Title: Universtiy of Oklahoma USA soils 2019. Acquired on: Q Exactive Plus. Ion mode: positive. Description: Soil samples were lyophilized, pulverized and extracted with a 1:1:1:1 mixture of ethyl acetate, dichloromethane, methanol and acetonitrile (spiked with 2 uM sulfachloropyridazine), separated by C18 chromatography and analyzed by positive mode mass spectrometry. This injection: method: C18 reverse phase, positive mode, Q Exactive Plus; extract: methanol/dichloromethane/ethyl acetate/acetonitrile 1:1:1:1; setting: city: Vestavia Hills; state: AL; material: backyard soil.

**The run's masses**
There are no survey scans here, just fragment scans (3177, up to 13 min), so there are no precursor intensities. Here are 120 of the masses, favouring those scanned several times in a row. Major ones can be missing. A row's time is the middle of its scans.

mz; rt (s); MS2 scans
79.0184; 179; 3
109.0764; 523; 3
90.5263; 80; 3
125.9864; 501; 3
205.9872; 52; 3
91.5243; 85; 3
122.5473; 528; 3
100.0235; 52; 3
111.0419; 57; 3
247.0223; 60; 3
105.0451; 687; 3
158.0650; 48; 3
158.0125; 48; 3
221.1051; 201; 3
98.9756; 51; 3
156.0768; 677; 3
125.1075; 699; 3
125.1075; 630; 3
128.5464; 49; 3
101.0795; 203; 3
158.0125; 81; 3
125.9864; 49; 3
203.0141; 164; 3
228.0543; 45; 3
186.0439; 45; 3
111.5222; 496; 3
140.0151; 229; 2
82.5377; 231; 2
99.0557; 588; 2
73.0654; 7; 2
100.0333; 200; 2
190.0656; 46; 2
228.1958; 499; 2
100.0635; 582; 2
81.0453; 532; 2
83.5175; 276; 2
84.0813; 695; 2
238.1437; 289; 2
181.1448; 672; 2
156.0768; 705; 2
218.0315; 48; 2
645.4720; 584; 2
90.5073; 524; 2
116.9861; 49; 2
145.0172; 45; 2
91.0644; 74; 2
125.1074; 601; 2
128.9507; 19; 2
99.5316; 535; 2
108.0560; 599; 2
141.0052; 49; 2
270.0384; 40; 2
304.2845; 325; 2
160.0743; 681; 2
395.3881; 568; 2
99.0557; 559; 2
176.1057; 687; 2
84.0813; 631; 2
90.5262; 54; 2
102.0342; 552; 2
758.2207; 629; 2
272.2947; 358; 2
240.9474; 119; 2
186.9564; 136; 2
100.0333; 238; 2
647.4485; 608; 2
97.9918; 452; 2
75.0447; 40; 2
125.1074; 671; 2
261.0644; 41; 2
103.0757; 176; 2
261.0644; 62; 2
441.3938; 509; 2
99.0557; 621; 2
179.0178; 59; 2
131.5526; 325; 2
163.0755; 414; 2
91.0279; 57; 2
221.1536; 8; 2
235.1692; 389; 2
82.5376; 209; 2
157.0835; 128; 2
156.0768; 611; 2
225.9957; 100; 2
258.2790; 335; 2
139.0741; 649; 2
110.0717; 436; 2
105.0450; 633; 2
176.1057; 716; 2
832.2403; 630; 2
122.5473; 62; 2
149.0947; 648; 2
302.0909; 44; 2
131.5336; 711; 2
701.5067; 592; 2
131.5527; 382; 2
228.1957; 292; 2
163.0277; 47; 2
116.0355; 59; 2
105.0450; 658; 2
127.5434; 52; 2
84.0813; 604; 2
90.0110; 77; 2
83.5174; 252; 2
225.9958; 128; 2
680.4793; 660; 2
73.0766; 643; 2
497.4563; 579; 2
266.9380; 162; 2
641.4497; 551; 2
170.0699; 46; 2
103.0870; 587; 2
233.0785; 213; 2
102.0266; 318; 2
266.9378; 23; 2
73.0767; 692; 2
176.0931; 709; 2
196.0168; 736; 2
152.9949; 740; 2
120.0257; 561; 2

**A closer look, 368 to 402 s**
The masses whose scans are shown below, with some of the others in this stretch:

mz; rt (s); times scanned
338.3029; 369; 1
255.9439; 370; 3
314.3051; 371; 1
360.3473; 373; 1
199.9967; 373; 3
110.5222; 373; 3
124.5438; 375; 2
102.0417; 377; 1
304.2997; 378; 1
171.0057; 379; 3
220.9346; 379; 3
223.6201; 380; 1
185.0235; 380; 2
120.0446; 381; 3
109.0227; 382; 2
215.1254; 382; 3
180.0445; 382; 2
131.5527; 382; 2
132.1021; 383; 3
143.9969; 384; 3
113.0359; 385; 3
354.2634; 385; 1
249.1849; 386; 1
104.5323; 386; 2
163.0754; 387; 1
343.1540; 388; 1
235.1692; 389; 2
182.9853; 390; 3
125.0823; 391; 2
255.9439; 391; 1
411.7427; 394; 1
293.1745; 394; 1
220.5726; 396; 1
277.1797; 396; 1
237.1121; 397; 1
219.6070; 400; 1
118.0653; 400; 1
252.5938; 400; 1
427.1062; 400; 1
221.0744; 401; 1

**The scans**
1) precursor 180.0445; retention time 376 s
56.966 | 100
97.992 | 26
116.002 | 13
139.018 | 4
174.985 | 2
Probably not a sample metabolite as such: calcium adduct ion, CaC6H10N3O+. Confidence 0.59.

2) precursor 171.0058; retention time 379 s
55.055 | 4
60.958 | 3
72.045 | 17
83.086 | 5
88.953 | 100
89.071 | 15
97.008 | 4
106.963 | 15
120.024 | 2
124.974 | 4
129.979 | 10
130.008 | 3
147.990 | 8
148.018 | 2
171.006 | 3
No annotation.

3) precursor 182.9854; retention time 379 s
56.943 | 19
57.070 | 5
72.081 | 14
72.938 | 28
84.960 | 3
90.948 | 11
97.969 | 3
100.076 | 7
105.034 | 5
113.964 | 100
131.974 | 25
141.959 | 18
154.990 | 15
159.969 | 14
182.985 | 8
Likely inorganic or metal-containing ion. Confidence 0.80.

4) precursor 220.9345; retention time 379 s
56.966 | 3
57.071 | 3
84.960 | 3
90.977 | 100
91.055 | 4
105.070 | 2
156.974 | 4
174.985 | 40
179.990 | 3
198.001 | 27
Likely inorganic or metal-containing ion. Confidence 0.80.

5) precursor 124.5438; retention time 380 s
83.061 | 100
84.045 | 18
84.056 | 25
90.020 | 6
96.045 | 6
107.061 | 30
Unknown.

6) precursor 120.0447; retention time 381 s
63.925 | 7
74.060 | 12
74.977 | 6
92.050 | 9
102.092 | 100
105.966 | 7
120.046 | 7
Best ion formula, uncertain: C7H6NO+. The call may need more than this one scan.

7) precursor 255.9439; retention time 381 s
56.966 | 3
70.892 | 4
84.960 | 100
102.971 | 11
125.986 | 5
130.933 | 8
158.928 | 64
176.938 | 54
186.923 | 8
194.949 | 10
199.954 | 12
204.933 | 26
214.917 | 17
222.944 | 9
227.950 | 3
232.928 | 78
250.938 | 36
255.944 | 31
Likely inorganic or metal-containing ion. Confidence 0.80.

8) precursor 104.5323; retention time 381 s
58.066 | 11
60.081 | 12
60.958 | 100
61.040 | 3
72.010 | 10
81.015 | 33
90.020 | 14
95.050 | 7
Unassigned.

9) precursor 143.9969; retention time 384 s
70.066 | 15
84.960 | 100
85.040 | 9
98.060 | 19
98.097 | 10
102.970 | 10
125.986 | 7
No confident match or formula.

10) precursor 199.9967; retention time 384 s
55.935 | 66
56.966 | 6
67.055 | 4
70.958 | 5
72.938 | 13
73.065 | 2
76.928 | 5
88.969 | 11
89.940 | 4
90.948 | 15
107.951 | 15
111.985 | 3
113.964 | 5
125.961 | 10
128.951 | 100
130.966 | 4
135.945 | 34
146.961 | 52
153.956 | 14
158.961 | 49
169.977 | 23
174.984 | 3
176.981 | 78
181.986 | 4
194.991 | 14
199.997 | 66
Likely inorganic or metal-containing ion. Confidence 0.80.

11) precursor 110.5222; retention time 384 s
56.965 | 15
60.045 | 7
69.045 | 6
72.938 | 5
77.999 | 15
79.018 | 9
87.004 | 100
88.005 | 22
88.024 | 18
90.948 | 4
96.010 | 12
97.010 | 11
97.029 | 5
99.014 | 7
No confident match or formula.

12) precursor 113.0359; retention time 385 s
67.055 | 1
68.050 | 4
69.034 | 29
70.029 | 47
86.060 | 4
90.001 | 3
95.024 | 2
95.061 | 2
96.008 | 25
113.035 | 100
[M+H]+ of C4H4N2O2; best candidate, uncertain: Uracil, O=c1cc[nH]c(=O)[nH]1. Confidence 0.52.
Structure candidates for C4H4N2O2 [M+H]+, most likely first:
- Uracil, O=c1cc[nH]c(=O)[nH]1: 0.52
- none of these: 0.48

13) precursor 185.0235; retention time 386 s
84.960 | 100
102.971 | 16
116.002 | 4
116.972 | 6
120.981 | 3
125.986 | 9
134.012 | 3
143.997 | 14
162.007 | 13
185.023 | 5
Probably not a sample metabolite as such: calcium adduct ion, CaC5H9N2O3+. Confidence 0.93.

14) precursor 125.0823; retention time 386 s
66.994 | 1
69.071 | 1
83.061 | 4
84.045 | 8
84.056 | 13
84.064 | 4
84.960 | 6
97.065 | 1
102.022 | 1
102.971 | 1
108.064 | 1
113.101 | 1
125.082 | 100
Low-mass fragments fit 97.065 C6H9O+, 84.045 C4H6NO+, 83.061 C4H7N2+, 69.071 C5H9+.

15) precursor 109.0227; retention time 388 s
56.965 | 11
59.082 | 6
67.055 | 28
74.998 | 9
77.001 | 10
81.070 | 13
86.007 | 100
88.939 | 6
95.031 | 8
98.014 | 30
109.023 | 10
No confident match or formula.

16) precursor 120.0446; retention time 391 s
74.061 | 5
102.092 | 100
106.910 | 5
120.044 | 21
Best ion formula, uncertain: C7H6NO+.

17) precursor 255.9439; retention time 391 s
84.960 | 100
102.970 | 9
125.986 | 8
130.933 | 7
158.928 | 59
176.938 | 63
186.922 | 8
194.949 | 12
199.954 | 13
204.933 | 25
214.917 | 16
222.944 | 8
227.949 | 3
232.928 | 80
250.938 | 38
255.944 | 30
Likely inorganic or metal-containing ion. Confidence 0.80.

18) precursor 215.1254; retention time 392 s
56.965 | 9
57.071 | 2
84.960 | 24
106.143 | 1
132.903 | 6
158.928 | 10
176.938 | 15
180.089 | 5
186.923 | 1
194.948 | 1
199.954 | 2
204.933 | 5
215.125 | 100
Likely inorganic or metal-containing ion. Confidence 0.80.

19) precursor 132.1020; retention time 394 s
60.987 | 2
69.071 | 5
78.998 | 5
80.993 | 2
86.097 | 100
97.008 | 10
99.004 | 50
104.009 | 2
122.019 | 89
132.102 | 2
Ion C6H14NO2+, likely [M+H]+ of C6H13NO2; structure open. Much of the strong signal is not assigned to this ion.

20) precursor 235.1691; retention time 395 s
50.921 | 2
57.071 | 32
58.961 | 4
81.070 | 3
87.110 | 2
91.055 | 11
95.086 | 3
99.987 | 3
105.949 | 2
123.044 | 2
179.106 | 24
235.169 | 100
Fragment formulas: 179.106 C11H15O2+, 91.055 C7H7+, 57.071 C4H9+. [M+H]+ of C15H22O2; a weak lead is 3,5-Ditert-butyl-4-hydroxybenzaldehyde, CC(C)(C)c1cc(C=O)cc(C(C)(C)C)c1O or something close to it. Confidence 0.56.
Structure candidates for C15H22O2 [M+H]+, most likely first:
- 3,5-Ditert-butyl-4-hydroxybenzaldehyde, CC(C)(C)c1cc(C=O)cc(C(C)(C)C)c1O: 0.44
- 3,5-Di-tert-butylsalicylaldehyde, CC(C)(C)c1cc(C=O)c(O)c(C(C)(C)C)c1: 0.06
- none of these: 0.50

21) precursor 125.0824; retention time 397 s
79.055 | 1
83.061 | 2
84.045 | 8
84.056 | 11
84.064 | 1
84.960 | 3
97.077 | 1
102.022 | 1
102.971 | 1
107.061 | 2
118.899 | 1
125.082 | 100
Low-mass fragments fit 97.077 C5H9N2+, 84.045 C4H6NO+, 83.061 C4H7N2+, 79.055 C6H7+.

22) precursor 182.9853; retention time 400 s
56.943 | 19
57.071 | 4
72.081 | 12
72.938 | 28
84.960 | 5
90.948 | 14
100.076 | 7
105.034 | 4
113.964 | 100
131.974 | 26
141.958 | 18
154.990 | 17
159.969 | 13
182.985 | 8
Likely inorganic or metal-containing ion. Confidence 0.80.

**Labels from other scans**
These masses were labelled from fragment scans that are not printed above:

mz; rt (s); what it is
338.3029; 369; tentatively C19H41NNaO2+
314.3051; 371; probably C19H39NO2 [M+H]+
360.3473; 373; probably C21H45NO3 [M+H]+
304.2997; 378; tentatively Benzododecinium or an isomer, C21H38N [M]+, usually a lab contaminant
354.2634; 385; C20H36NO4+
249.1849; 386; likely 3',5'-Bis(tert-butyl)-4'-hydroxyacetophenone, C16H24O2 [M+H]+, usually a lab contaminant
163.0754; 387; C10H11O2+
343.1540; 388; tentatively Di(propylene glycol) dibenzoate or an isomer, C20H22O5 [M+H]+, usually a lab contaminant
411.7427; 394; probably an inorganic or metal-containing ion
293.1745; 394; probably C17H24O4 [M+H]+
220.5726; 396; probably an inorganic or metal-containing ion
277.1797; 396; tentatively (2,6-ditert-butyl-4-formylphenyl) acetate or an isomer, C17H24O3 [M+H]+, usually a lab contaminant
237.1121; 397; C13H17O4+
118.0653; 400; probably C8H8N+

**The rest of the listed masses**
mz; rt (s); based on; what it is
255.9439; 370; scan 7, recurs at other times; probably an inorganic or metal-containing ion (perhaps background, or a peak's tail)
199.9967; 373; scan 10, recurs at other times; probably an inorganic or metal-containing ion (perhaps background, or a peak's tail)
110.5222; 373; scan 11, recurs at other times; unlabelled (perhaps background, or a peak's tail)
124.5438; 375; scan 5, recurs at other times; unlabelled (perhaps background, or a peak's tail)
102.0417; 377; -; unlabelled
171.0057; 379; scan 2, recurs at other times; unlabelled (perhaps background, or a peak's tail)
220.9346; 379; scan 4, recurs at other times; probably an inorganic or metal-containing ion (perhaps background, or a peak's tail)
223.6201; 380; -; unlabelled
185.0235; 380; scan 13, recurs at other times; probably a calcium adduct ion (perhaps background, or a peak's tail)
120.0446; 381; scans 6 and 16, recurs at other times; tentatively C7H6NO+ (perhaps background, or a peak's tail)
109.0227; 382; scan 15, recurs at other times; unlabelled (perhaps background, or a peak's tail)
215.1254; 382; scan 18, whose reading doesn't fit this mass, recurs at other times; unlabelled (perhaps background, or a peak's tail)
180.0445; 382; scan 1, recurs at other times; probably a calcium adduct ion (perhaps background, or a peak's tail)
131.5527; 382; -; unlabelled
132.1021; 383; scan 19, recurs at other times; probably C6H13NO2 [M+H]+ (the spectrum may be mixed) (perhaps background, or a peak's tail)
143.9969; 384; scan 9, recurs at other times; unlabelled (perhaps background, or a peak's tail)
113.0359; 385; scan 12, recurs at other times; tentatively Uracil, C4H4N2O2 [M+H]+ (perhaps background, or a peak's tail)
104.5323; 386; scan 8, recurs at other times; unlabelled (perhaps background, or a peak's tail)
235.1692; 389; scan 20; tentatively 3,5-Ditert-butyl-4-hydroxybenzaldehyde or an isomer, C15H22O2 [M+H]+, usually a lab contaminant
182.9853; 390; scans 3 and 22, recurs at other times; probably an inorganic or metal-containing ion (perhaps background, or a peak's tail)
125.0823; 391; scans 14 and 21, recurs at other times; unlabelled (perhaps background, or a peak's tail)
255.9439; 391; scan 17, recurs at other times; probably an inorganic or metal-containing ion (perhaps background, or a peak's tail)
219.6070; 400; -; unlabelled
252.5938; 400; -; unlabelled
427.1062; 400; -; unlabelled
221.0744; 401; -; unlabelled